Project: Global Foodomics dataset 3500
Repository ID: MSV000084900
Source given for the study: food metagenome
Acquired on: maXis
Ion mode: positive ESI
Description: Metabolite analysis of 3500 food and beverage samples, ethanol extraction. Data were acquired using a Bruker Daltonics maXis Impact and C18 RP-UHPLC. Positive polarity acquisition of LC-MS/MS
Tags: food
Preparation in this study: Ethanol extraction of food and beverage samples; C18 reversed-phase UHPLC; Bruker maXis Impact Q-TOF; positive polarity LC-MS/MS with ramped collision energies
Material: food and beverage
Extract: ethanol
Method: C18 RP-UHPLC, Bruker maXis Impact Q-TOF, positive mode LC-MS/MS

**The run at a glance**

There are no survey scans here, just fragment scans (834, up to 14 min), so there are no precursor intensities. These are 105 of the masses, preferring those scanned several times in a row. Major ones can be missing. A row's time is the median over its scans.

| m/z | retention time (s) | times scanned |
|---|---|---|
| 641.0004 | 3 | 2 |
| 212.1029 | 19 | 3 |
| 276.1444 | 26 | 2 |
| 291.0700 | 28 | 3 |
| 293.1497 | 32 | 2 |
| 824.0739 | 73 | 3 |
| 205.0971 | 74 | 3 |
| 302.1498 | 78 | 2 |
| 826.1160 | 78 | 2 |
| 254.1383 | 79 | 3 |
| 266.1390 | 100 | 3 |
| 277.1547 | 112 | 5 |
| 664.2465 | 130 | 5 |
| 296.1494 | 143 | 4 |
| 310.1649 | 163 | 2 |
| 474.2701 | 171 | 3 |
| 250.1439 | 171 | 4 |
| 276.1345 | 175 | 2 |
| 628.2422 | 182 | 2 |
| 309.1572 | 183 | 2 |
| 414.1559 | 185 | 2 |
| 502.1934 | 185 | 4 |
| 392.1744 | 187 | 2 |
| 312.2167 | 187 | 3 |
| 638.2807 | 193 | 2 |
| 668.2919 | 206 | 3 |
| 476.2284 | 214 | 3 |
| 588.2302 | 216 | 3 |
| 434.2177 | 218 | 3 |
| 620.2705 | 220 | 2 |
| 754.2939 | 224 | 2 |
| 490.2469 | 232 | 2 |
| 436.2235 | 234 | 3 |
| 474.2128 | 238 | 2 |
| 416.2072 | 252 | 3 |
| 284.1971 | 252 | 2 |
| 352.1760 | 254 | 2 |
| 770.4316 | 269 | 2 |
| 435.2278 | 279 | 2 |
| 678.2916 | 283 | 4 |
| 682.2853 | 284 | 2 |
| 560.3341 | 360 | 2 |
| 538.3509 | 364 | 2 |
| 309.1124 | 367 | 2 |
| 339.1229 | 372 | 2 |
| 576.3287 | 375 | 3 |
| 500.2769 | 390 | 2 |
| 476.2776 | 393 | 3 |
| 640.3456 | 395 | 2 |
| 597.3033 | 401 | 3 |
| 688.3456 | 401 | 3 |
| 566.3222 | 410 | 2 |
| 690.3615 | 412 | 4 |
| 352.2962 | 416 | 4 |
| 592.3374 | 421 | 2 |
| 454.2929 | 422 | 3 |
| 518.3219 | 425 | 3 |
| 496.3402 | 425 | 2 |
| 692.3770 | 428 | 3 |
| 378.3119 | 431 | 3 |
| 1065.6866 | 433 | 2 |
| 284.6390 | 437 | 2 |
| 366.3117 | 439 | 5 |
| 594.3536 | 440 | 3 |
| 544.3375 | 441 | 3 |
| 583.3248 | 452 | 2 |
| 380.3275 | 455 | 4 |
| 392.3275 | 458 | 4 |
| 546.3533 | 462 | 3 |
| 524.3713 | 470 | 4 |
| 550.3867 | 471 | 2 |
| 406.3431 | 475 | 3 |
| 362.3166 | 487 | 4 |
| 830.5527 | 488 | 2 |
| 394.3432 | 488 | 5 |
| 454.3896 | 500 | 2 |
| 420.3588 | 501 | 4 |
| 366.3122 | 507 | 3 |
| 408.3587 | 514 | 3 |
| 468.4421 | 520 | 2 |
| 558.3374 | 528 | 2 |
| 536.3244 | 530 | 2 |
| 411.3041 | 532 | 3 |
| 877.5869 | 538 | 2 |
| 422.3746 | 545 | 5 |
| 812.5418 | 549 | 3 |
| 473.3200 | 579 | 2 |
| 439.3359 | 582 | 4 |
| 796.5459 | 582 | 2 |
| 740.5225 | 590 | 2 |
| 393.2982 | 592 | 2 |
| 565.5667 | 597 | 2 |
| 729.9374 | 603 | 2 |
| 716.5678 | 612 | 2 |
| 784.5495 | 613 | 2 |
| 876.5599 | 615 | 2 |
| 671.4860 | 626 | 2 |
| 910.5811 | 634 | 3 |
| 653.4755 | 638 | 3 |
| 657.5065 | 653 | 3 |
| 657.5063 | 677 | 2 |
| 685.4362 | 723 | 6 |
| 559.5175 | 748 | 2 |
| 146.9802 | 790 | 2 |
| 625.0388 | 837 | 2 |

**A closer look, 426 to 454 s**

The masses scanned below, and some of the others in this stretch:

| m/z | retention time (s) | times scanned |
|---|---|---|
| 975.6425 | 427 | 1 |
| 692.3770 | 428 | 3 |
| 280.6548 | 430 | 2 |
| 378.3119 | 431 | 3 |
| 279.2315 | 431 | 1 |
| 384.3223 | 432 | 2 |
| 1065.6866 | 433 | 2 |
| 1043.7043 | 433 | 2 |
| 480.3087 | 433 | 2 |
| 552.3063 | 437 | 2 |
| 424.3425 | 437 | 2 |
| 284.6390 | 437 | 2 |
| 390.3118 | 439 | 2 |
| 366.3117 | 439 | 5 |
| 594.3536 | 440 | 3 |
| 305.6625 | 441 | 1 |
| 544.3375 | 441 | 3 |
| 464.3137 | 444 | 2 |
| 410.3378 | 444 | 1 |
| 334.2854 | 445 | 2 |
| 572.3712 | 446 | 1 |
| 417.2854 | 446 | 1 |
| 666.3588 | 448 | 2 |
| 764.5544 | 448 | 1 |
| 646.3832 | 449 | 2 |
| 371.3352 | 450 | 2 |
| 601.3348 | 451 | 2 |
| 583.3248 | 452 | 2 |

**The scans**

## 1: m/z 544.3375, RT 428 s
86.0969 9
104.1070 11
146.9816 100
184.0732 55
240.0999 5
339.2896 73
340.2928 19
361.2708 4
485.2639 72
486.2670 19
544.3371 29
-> Composition C26H52NNaO7P+; not identified further. Confidence 0.95.
Peak formulas, by exact mass: 86.0969 = C5H12N+; 104.1070 = C5H14NO+; 146.9816 = C2H5NaO4P+; 339.2896 = C21H39O3+; 361.2708 = C21H38NaO3+; 485.2639 = C23H43NaO7P+; 544.3371 = precursor

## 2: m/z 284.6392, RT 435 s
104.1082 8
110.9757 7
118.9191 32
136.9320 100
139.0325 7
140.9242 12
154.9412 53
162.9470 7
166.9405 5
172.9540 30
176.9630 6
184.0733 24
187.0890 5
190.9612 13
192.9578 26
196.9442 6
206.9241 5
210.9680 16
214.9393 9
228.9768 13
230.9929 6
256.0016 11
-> Likely inorganic or metal-containing ion. Confidence 0.80.

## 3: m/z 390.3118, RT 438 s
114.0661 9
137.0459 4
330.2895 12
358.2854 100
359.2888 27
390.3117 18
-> Ion formula probably C23H40N3O2+. Confidence 0.67.
Ranked candidates for C23H39N3O2 [M+H]+: CCCCCCCC1CC2CCC3=C(C(=O)OC)C(CCCCC)N=C(N1)N32, p=0.39; CCCCCCC=CCC1CCC2=C(C(=O)OC)C(CCCCC)N=C(N)N21, p=0.08; other, p=0.53
Peak formulas, by exact mass: 114.0661 = C4H8N3O+; 330.2895 = C21H36N3+; 358.2854 = C22H36N3O+; 390.3117 = precursor

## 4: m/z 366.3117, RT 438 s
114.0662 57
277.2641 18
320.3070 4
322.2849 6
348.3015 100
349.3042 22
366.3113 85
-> Likely formula C21H39N3O2 ([M+H]+, ion C21H40N3O2+). Confidence 0.78.
Peak formulas, by exact mass: 114.0662 = C4H8N3O+; 277.2641 = C18H33N2+; 320.3070 = C20H38N3+; 322.2849 = C19H36N3O+; 348.3015 = C21H38N3O+; 366.3113 = precursor

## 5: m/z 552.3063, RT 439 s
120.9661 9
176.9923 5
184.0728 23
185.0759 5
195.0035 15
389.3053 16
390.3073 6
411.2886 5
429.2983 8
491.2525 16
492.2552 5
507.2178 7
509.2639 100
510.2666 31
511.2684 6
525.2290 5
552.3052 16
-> Tentatively the lipid LPE 22:4 (C27H48NO7P, [M+Na]+). Confidence 0.63.
Peak formulas, by exact mass: 176.9923 = C3H7NaO5P+; 195.0035 = C3H9NaO6P+; 389.3053 = C25H41O3+; 491.2525 = C25H41NaO6P+; 509.2639 = C25H43NaO7P+; 552.3052 = precursor

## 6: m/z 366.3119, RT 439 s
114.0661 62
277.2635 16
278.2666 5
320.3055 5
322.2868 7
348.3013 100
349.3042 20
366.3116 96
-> Likely formula C21H39N3O2 ([M+H]+, ion C21H40N3O2+). Confidence 0.78.
Peak formulas, by exact mass: 114.0661 = C4H8N3O+; 277.2635 = C18H33N2+; 320.3055 = C20H38N3+; 348.3013 = C21H38N3O+; 366.3116 = precursor

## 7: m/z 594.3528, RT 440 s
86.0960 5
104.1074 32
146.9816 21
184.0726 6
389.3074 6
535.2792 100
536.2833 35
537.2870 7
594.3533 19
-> Tentatively the lipid LPC 22:4 (C30H54NO7P, [M+Na]+). Confidence 0.53.
Peak formulas, by exact mass: 86.0960 = C5H12N+; 104.1074 = C5H14NO+; 146.9816 = C2H5NaO4P+; 535.2792 = C27H45NaO7P+; 594.3533 = precursor

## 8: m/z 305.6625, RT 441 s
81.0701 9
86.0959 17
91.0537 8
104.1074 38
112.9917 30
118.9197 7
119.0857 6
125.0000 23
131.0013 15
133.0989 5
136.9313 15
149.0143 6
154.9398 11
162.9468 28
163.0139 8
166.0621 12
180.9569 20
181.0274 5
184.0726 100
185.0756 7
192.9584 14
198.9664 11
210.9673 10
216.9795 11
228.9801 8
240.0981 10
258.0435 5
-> Small ions: 104.1074 C5H14NO+, 91.0537 C7H7+, 86.0959 C5H12N+, 81.0701 C6H9+. Commonly read as 104.1074 (choline), though other structures fit.

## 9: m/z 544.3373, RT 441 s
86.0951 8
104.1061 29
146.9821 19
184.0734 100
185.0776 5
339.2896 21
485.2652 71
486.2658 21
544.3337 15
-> Composition C26H52NNaO7P+; not identified further. Confidence 1.00.
Peak formulas, by exact mass: 104.1061 = C5H14NO+; 146.9821 = C2H5NaO4P+; 339.2896 = C21H39O3+; 485.2652 = C23H43NaO7P+; 544.3337 = precursor

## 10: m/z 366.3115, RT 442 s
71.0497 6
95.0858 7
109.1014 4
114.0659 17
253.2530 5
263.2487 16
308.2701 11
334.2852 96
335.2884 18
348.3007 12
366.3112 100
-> Ion formula probably C21H40N3O2+. Confidence 0.77.
Peak formulas, by exact mass: 71.0497 = C4H7O+; 95.0858 = C7H11+; 109.1014 = C8H13+; 114.0659 = C4H8N3O+; 253.2530 = C17H33O+; 263.2487 = C17H31N2+; 308.2701 = C18H34N3O+; 334.2852 = C20H36N3O+; 348.3007 = C21H38N3O+; 366.3112 = precursor

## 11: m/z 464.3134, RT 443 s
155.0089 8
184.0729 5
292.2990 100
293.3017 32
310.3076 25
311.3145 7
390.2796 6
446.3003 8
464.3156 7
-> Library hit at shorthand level: LPE O-18:2 | C23H46NO6P | [M+H]+.
Peak formulas, by exact mass: 292.2990 = C20H38N+; 464.3156 = precursor

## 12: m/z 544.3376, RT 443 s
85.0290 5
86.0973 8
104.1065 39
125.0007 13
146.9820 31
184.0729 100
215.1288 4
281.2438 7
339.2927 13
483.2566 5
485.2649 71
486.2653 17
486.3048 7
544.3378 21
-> Composition C26H52NNaO7P+; not identified further. Confidence 1.00.
Peak formulas, by exact mass: 85.0290 = C4H5O2+; 86.0973 = C5H12N+; 104.1065 = C5H14NO+; 146.9820 = C2H5NaO4P+; 339.2927 = C24H37N+•; 485.2649 = C23H43NaO7P+; 544.3378 = precursor

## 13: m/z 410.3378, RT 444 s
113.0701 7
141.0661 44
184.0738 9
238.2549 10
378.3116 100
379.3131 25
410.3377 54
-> Formula candidates: C23H44N3O3+ 0.41. Neutral losses: CH4O to 378.3116. Small ions: 141.0661 C6H9N2O2+.

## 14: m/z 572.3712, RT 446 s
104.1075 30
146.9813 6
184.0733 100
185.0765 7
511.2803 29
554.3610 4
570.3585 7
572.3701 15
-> Tentatively the lipid LPC 22:4 (C30H54NO7P, [M+H]+). Confidence 0.51.
Peak formulas, by exact mass: 104.1075 = C5H14NO+; 184.0733 = C5H15NO4P+; 554.3610 = C30H53NO6P+; 572.3701 = precursor

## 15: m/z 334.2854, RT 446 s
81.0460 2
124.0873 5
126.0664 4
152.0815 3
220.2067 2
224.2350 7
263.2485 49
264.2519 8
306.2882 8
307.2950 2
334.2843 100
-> Formula candidates: C20H36N3O+ 0.50. Top candidate: [M+H]+ of C20H35N3O. Under C20H36N3O+: fragment formulas: 263.2485 C17H31N2+, 220.2067 C15H26N+, 152.0815 C7H10N3O+, 126.0664 C5H8N3O+, 124.0873 C6H10N3+.

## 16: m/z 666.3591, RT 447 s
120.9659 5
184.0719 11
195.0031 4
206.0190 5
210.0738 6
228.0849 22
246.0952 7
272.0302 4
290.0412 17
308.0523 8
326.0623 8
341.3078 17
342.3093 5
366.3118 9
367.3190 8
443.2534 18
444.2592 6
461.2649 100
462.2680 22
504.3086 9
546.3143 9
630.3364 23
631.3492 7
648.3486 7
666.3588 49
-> Likely formula C29H58NO12P ([M+Na]+, ion C29H58NNaO12P+). Confidence 0.95.
Ranked candidates for C29H58NO12P [M+Na]+: CCCCCCCCCCCCCCCCCC(=O)OCC(O)COP(=O)(O)OCCNCC1(O)OCC(O)C(O)C1O, p=0.11; CCCCCCCCCCCCCCCCCC(=O)OCC(O)COP(=O)(O)OCCNC1OC(CO)C(O)C(O)C1O (in silico), p=0.05; CCCCCCCCCCCCCCCCCC(=O)OC(CO)COP(=O)(O)OCCNCC1(O)OCC(O)C(O)C1O, p=0.04; other, p=0.80
Peak formulas, by exact mass: 195.0031 = C3H9NaO6P+; 206.0190 = C4H10NNaO5P+; 210.0738 = C8H13NNaO4+; 228.0849 = C8H15NNaO5+; 246.0952 = C8H17NNaO6+; 341.3078 = C24H39N+•; 367.3190 = C21H44NaO3+; 443.2534 = C21H41NaO6P+; 504.3086 = C25H47NO7P+; 648.3486 = C29H56NNaO11P+; 666.3588 = precursor

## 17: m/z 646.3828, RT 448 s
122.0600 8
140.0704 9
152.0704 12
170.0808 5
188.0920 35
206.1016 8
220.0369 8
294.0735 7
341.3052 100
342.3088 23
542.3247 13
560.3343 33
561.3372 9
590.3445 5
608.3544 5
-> Small ions: 152.0704 C8H10NO2+, 140.0704 C7H10NO2+, 122.0600 C7H8NO+.

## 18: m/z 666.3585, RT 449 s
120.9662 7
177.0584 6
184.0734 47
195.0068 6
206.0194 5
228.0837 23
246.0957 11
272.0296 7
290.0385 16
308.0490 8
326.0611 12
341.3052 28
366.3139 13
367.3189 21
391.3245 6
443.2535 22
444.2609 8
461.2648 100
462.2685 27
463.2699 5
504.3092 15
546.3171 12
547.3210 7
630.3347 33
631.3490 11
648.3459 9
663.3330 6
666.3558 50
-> Likely formula C29H58NO12P ([M+Na]+, ion C29H58NNaO12P+). Confidence 0.95.
Ranked candidates for C29H58NO12P [M+Na]+: CCCCCCCCCCCCCCCCCC(=O)OCC(O)COP(=O)(O)OCCNCC1(O)OCC(O)C(O)C1O, p=0.11; CCCCCCCCCCCCCCCCCC(=O)OCC(O)COP(=O)(O)OCCNC1OC(CO)C(O)C(O)C1O (in silico), p=0.05; CCCCCCCCCCCCCCCCCC(=O)OC(CO)COP(=O)(O)OCCNCC1(O)OCC(O)C(O)C1O, p=0.04; other, p=0.80
Peak formulas, by exact mass: 206.0194 = C4H10NNaO5P+; 228.0837 = C8H15NNaO5+; 246.0957 = C8H17NNaO6+; 341.3052 = C21H41O3+; 367.3189 = C21H44NaO3+; 443.2535 = C21H41NaO6P+; 504.3092 = C25H47NO7P+; 648.3459 = C29H56NNaO11P+; 666.3558 = precursor

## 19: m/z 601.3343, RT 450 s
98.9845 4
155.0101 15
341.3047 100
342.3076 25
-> Probably LPI 18:0, C27H53O12P, as [M+H]+. Confidence 0.78.
Peak formulas, by exact mass: 98.9845 = H4O4P+; 155.0101 = C3H8O5P+; 341.3047 = C21H41O3+

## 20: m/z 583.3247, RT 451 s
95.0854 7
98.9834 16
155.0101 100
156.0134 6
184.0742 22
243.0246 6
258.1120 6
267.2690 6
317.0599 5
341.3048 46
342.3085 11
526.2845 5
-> Comes out with scan 19, and the two masses fit one molecule, C27H53O12P, as [M+H]+ there and [M+H-H2O]+ here. Probably LPI 18:0, C27H53O12P, as [M+H-H2O]+. Confidence 0.75.
Peak formulas, by exact mass: 95.0854 = C7H11+; 98.9834 = H4O4P+; 155.0101 = C3H8O5P+; 267.2690 = C18H35O+; 341.3048 = C21H41O3+

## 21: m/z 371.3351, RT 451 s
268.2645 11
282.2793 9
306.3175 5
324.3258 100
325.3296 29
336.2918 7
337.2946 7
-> Ion formula probably C22H44NO3+. The selected precursor is its M+1 isotope peak. Confidence 0.63.

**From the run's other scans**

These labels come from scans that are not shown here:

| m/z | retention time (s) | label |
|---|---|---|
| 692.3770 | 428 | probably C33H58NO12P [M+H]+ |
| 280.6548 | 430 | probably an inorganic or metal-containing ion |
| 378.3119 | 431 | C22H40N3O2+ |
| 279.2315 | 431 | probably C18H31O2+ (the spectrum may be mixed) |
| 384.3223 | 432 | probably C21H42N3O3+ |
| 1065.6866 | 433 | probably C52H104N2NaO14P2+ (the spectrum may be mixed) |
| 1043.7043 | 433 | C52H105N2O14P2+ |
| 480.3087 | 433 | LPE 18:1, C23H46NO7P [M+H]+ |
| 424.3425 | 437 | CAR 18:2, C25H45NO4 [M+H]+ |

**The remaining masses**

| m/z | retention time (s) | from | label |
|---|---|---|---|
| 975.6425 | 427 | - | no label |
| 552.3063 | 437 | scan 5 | tentatively LPE 22:4, C27H48NO7P [M+Na]+ |
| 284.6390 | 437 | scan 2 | probably an inorganic or metal-containing ion |
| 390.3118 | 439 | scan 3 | tentatively C23H40N3O2+ |
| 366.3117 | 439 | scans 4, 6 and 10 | probably C21H39N3O2 [M+H]+ |
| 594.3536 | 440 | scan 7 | tentatively LPC 22:4, C30H54NO7P [M+Na]+ |
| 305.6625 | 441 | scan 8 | no label |
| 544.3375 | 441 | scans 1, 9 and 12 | C26H52NNaO7P+ |
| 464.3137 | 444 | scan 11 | putatively LPE O-18:2, C23H46NO6P [M+H]+ |
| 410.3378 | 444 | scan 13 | no label |
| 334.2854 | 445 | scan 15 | no label |
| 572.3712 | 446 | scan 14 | tentatively LPC 22:4, C30H54NO7P [M+H]+ |
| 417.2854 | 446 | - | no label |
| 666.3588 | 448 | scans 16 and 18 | probably C29H58NO12P [M+Na]+ |
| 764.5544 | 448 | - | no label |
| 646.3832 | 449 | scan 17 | no label |
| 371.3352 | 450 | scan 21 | perhaps an isotope peak of C22H44NO3+ |
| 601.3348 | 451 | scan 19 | likely LPI 18:0, C27H53O12P [M+H]+ |
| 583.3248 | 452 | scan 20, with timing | probably [M+H-H2O]+ of the molecule that gives 601.3348 (likely LPI 18:0) |

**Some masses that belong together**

- At 451 s, 2 masses probably come from one molecule, likely LPI 18:0 (C27H53O12P): 601.3348 [M+H]+ and 583.3248 [M+H-H2O]+.